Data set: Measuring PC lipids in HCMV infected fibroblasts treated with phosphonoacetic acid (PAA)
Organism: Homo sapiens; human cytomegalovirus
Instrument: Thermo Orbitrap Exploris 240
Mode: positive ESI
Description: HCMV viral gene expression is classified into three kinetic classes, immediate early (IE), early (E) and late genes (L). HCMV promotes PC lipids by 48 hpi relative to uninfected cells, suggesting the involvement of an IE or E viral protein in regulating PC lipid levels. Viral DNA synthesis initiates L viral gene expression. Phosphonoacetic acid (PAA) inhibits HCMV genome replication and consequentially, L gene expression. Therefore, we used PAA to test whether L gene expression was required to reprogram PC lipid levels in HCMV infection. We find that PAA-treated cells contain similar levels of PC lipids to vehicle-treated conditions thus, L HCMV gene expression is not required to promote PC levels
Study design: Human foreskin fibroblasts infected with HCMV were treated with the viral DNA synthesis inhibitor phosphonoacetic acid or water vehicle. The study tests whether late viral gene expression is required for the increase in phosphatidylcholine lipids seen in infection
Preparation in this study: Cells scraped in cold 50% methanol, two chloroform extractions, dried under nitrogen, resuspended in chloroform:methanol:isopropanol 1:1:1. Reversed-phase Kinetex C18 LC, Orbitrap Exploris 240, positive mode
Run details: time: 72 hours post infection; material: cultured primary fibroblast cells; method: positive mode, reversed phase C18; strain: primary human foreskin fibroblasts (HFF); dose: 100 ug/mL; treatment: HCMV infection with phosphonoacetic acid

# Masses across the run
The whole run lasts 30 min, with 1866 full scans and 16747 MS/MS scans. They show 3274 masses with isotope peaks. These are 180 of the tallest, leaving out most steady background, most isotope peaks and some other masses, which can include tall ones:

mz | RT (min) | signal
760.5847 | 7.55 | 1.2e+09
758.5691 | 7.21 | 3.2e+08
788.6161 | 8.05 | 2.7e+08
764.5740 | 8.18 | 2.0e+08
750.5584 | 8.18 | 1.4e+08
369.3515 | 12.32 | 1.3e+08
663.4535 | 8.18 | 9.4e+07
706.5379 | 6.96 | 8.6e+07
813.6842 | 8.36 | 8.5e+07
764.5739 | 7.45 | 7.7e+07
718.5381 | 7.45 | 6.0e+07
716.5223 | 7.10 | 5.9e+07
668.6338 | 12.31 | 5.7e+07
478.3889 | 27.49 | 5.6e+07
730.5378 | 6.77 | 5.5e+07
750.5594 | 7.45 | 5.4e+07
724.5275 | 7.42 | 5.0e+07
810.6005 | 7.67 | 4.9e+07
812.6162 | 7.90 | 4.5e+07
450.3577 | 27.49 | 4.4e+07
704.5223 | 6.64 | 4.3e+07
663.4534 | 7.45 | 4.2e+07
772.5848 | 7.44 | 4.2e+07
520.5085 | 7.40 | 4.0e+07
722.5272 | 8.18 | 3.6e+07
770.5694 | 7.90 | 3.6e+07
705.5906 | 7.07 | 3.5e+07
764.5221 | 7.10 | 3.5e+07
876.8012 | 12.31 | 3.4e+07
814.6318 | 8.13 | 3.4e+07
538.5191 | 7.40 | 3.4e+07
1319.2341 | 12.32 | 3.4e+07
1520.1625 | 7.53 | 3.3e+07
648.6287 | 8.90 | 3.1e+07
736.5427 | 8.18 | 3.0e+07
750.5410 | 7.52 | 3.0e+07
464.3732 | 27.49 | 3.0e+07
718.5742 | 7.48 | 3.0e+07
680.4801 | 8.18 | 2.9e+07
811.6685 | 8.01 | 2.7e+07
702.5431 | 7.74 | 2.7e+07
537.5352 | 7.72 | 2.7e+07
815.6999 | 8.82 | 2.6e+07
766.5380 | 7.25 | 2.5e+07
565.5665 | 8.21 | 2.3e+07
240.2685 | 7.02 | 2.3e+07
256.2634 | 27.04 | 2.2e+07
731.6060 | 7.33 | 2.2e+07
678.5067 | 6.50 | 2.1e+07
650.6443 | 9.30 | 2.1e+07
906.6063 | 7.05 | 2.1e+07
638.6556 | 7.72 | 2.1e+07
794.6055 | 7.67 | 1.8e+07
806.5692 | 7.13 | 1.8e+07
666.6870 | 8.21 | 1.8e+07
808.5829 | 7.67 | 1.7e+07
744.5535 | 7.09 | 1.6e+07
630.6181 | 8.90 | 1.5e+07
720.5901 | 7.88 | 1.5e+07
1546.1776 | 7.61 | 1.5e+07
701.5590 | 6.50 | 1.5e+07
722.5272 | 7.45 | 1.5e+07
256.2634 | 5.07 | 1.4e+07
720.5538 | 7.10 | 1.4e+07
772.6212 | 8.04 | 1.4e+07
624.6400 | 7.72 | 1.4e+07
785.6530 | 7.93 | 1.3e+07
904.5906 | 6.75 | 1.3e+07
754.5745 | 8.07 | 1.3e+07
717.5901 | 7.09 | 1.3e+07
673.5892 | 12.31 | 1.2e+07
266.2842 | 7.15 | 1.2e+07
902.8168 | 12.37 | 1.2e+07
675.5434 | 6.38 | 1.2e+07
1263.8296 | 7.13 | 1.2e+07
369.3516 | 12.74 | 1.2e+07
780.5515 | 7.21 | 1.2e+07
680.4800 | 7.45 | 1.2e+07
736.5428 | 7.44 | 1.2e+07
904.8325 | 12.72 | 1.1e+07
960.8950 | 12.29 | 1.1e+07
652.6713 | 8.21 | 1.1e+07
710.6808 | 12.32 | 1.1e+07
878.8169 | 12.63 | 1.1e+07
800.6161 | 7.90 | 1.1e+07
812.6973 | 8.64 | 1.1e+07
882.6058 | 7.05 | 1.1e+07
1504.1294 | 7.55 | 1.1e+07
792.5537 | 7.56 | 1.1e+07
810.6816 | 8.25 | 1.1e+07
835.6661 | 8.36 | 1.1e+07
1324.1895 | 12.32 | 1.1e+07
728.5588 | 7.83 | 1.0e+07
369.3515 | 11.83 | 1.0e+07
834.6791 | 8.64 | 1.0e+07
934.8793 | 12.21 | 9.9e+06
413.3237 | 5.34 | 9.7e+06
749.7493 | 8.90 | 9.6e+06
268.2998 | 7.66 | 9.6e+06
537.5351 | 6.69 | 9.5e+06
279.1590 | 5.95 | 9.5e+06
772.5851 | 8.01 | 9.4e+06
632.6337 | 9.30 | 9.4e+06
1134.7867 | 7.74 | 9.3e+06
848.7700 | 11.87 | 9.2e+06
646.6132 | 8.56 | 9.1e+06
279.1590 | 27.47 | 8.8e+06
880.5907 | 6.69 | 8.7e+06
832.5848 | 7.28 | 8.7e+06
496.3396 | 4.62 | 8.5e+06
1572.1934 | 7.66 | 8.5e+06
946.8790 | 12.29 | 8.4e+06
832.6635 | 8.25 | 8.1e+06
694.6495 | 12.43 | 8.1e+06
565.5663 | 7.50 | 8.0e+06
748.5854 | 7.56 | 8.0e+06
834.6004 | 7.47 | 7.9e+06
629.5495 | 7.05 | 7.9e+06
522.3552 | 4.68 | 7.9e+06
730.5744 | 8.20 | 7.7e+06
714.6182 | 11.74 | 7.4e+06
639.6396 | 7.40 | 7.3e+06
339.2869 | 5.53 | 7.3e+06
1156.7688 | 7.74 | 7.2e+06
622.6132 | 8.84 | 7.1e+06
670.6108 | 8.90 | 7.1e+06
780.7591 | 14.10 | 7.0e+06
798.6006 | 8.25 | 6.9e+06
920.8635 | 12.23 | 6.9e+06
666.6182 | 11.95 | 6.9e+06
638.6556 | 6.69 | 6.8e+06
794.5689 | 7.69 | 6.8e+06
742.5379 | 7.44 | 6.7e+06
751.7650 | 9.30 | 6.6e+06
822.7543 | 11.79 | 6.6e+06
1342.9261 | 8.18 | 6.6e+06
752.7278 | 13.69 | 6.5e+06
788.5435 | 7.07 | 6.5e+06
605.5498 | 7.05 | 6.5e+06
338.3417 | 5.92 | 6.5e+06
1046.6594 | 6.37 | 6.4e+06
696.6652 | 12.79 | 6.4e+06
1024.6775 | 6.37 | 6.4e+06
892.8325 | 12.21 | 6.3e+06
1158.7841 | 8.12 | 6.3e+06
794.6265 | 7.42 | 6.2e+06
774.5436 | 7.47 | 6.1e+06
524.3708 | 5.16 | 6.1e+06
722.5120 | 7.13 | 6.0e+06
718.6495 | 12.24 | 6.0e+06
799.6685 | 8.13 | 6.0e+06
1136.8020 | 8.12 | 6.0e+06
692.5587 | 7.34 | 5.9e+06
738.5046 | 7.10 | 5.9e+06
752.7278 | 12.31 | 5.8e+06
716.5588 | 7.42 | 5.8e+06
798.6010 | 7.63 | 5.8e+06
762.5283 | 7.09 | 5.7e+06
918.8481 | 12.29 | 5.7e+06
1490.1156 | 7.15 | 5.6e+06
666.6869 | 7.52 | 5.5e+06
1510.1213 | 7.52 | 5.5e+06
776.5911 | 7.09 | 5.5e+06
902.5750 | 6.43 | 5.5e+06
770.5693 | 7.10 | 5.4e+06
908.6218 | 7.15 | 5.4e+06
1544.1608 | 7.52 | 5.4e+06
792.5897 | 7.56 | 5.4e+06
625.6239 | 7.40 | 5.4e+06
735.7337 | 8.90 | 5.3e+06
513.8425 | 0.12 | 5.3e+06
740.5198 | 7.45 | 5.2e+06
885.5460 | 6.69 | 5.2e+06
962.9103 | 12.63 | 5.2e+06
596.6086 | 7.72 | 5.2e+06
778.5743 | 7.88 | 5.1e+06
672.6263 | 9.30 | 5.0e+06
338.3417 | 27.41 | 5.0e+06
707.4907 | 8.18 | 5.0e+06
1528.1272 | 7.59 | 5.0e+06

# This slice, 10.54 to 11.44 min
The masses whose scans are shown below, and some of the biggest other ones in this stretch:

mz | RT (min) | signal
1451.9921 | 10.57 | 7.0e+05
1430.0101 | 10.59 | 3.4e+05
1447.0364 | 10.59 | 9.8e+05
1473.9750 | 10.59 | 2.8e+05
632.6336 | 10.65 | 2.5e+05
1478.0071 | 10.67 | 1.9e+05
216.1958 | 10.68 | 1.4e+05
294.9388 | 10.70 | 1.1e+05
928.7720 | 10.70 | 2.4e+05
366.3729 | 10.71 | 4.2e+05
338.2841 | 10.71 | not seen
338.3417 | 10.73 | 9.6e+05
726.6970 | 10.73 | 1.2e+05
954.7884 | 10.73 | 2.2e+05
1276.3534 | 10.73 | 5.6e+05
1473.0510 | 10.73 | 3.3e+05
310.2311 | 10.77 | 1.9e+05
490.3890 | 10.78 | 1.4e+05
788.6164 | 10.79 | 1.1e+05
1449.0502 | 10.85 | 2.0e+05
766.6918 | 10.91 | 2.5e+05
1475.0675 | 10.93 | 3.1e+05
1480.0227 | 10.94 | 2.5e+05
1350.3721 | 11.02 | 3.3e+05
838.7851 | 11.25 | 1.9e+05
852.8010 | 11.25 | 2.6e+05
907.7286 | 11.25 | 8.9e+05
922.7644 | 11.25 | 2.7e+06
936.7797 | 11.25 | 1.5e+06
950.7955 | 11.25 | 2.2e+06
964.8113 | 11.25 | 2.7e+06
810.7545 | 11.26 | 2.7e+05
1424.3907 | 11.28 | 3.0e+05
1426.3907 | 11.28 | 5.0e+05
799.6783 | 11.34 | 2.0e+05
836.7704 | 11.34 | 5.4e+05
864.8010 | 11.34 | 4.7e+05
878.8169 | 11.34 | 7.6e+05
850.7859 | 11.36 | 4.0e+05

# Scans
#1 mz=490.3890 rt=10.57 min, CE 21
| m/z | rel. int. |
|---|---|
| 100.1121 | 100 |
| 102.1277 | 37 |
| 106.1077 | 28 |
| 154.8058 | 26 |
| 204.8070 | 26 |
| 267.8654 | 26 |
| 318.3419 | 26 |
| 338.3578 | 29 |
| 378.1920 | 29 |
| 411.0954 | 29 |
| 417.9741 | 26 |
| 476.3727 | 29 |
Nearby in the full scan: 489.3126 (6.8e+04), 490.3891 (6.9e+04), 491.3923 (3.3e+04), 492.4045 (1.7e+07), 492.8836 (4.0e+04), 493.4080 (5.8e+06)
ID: Composition C30H52NO4+; not identified further. Some main peaks are unassigned, so the spectrum may be mixed.

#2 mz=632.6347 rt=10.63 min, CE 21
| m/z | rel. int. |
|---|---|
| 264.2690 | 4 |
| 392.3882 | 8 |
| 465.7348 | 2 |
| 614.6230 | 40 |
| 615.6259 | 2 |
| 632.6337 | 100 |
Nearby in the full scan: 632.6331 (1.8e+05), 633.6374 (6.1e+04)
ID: Composition C42H82NO2+; not identified further.
Peak formulas, by exact mass:
m/z 632.6337 precursor
m/z 614.6230 C42H80NO+
m/z 392.3882 C26H50NO+
m/z 264.2690 C18H34N+

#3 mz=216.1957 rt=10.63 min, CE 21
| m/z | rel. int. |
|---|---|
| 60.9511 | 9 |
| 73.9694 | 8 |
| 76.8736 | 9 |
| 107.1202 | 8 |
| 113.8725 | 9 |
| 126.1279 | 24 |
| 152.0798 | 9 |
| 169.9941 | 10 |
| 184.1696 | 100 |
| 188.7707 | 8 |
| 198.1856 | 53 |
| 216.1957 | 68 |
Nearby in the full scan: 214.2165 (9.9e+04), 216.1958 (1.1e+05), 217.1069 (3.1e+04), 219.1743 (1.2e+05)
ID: Ion formula probably C12H26NO2+. The call may need more than this one scan.
Peak formulas, by exact mass:
m/z 216.1957 precursor
m/z 198.1856 C12H24NO+
m/z 184.1696 C11H22NO+
m/z 126.1279 C8H16N+

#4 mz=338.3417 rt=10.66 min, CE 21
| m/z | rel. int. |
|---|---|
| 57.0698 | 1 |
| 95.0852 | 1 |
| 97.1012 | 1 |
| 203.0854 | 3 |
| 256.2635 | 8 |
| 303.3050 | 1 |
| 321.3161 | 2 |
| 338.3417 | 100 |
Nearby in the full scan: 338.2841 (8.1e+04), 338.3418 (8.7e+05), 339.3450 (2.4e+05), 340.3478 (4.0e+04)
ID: A weak lead: FA 22:1 amide, C22H43NO, [M+H]+.
Peak formulas, by exact mass:
m/z 338.3417 precursor
m/z 303.3050 C22H39+
m/z 256.2635 C16H34NO+
m/z 97.1012 C7H13+
m/z 95.0852 C7H11+
m/z 57.0698 C4H9+

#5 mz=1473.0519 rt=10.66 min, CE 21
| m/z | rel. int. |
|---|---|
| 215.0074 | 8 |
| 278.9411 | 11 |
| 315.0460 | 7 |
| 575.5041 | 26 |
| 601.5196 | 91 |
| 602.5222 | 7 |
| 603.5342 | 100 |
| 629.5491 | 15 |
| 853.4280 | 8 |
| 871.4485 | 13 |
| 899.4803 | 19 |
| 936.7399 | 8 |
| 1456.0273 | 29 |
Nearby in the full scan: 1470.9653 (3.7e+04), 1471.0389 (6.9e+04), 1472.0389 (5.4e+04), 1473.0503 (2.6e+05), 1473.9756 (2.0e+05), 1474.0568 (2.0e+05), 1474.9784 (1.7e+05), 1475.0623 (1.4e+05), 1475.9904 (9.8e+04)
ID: Ion formula probably C81H152NO17P2+. Some main peaks are unassigned, so the spectrum may be mixed.

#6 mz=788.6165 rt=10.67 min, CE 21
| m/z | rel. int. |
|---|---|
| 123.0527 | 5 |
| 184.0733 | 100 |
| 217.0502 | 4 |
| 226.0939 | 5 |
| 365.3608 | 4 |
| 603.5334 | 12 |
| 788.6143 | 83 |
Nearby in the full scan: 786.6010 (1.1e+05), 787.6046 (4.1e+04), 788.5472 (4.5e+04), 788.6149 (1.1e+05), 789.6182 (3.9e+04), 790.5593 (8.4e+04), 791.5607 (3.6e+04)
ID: PC 36:1, C44H86NO8P, [M+H]+; phosphatidylcholine by its class-specific fragments.
Peak formulas, by exact mass:
m/z 788.6143 precursor
m/z 603.5334 C39H71O4+
m/z 217.0502 C12H9O4+
m/z 184.0733 C5H15NO4P+

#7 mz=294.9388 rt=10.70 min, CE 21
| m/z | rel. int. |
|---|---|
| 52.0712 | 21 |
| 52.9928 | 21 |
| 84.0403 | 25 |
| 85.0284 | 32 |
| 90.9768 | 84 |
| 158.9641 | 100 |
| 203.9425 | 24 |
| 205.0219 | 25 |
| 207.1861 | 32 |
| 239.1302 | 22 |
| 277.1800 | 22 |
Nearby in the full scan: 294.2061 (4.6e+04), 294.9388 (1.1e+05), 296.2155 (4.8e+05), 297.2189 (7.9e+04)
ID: Reads as salt cluster ion. This scan alone may not settle the call.

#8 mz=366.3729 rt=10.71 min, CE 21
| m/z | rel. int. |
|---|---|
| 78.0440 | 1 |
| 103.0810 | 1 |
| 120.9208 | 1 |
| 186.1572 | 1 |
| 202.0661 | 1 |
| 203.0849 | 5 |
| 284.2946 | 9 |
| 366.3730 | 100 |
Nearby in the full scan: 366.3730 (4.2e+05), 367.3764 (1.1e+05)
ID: Ion formula probably C24H48NO+.
Chance of each structure for C24H47NO [M+H]+:
0.12 N-cyclohexyloctadecanamide, CCCCCCCCCCCCCCCCCC(=O)NC1CCCCC1
0.88 other
Peak formulas, by exact mass:
m/z 366.3730 precursor
m/z 284.2946 C18H38NO+

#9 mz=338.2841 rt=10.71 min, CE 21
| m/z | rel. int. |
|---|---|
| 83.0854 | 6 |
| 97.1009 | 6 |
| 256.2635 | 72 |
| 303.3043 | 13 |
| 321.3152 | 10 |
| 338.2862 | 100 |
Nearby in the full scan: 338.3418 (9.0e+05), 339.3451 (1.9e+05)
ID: No annotation.

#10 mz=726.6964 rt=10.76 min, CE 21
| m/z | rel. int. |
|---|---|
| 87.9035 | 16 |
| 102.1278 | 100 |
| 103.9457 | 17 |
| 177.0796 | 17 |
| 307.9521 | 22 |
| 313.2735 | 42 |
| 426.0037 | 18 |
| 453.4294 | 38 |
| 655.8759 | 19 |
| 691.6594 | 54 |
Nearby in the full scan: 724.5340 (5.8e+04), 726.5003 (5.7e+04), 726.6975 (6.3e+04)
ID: Composition C45H92NO5+; not identified further. Likely class: Glycerolipids.
Peak formulas, by exact mass:
m/z 691.6594 C45H87O4+
m/z 453.4294 C29H57O3+
m/z 313.2735 C19H37O3+

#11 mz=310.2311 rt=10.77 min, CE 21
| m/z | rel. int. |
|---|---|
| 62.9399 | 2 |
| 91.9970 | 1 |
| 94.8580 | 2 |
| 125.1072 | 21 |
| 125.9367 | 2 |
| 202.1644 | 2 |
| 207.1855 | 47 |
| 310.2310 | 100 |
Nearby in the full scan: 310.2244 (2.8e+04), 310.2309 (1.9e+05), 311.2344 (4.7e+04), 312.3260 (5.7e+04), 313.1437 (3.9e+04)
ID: [M+H]+ of C17H31N3S; best candidate, uncertain: N,N'-dicyclohexylthiomorpholine-4-carboximidamide, C1CCC(N=C(NC2CCCCC2)N2CCSCC2)CC1. This scan alone may not settle the call.
Chance of each structure for C17H31N3S [M+H]+:
0.52 N,N'-dicyclohexylthiomorpholine-4-carboximidamide, C1CCC(N=C(NC2CCCCC2)N2CCSCC2)CC1
0.48 other
Peak formulas, by exact mass:
m/z 310.2310 precursor
m/z 207.1855 C13H23N2+
m/z 125.1072 C7H13N2+

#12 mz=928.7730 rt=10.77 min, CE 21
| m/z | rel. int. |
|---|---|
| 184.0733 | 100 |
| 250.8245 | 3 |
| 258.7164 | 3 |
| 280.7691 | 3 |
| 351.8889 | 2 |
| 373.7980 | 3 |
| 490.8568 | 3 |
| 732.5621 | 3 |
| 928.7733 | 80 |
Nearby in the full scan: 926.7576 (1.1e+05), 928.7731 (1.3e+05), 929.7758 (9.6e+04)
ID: Fragments are those of a phosphatidylcholine. Mass fits PC 46:1, C54H106NO8P, as [M+H]+. Only the total of carbons and double bonds is known.
Peak formulas, by exact mass:
m/z 928.7733 precursor
m/z 184.0733 C5H15NO4P+

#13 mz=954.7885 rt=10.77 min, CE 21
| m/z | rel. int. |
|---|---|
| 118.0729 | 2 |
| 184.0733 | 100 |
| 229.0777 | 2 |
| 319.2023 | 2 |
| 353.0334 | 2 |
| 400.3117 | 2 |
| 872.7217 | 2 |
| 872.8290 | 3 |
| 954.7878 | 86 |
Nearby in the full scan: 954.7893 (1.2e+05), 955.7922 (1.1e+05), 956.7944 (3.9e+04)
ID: Ion formula probably C56H109NO8P+.
Peak formulas, by exact mass:
m/z 954.7878 precursor
m/z 184.0733 C5H15NO4P+

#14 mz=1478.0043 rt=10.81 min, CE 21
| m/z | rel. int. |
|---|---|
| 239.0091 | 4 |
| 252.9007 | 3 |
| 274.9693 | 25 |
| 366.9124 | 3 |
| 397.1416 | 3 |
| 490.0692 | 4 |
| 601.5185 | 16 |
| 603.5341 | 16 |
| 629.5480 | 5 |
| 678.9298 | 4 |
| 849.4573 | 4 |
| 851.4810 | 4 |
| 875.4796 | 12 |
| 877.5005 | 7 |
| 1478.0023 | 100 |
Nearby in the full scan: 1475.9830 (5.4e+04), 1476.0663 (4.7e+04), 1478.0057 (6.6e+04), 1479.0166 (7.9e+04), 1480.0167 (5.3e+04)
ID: Ion formula probably C81H148NaO17P2+.

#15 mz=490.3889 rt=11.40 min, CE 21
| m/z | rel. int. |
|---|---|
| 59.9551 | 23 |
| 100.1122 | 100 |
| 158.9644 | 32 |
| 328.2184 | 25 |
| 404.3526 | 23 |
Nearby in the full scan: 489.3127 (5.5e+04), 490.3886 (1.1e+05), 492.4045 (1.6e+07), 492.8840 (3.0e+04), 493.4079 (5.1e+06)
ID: Ion formula probably C30H52NO4+.
Peak formulas, by exact mass:
m/z 404.3526 C26H46NO2+
m/z 100.1122 C6H14N+

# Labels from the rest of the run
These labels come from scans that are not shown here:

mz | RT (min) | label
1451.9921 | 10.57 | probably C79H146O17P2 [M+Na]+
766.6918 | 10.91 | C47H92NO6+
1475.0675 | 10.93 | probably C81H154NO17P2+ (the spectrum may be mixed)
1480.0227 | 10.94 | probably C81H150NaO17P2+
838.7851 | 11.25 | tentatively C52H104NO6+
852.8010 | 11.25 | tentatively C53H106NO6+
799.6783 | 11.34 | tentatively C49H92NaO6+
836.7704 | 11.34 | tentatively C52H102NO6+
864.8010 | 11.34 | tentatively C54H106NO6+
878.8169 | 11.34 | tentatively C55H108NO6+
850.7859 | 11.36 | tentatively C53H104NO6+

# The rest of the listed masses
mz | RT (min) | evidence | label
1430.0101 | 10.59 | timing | probably [M+H]+ of the molecule that gives 1451.9921 (C79H146O17P2)
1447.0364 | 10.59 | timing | probably [M+NH4]+ of the molecule that gives 1451.9921 (C79H146O17P2)
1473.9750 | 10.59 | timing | probably [M+2Na-H]+ of the molecule that gives 1451.9921 (C79H146O17P2)
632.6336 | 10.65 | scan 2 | C42H82NO2+
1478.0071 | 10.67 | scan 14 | tentatively C81H148NaO17P2+
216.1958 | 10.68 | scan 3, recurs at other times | tentatively C12H26NO2+ (perhaps background, or a peak's tail)
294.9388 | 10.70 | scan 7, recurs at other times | probably a salt cluster ion (perhaps background, or a peak's tail)
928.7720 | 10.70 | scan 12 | PC 46:1, C54H106NO8P [M+H]+
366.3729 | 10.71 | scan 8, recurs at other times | tentatively C24H48NO+ (perhaps background, or a peak's tail)
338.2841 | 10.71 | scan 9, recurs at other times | not assigned (perhaps background, or a peak's tail)
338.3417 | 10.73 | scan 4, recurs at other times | tentatively FA 22:1 amide, C22H43NO [M+H]+, usually a lab contaminant (perhaps background, or a peak's tail)
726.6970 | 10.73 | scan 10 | C45H92NO5+
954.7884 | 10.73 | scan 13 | tentatively C56H109NO8P+
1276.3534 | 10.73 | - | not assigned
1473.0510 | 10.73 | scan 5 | tentatively C81H152NO17P2+ (the spectrum may be mixed)
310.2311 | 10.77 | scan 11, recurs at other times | tentatively N,N'-dicyclohexylthiomorpholine-4-carboximidamide, C17H31N3S [M+H]+ (perhaps background, or a peak's tail)
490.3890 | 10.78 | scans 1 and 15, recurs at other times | probably C30H52NO4+ (the spectrum may be mixed) (perhaps background, or a peak's tail)
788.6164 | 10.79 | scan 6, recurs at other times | PC 36:1, C44H86NO8P [M+H]+ (perhaps background, or a peak's tail)
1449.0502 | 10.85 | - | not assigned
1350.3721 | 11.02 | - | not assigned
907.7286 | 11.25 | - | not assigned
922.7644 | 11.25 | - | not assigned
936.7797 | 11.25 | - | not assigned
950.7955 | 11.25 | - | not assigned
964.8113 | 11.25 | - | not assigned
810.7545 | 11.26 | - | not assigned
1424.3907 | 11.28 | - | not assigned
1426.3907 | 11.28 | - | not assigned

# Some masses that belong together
- At 10.57 min, 4 masses probably come from one molecule, C79H146O17P2: 1451.9921 [M+Na]+, 1430.0101 [M+H]+, 1447.0364 [M+NH4]+ and 1473.9750 [M+2Na-H]+.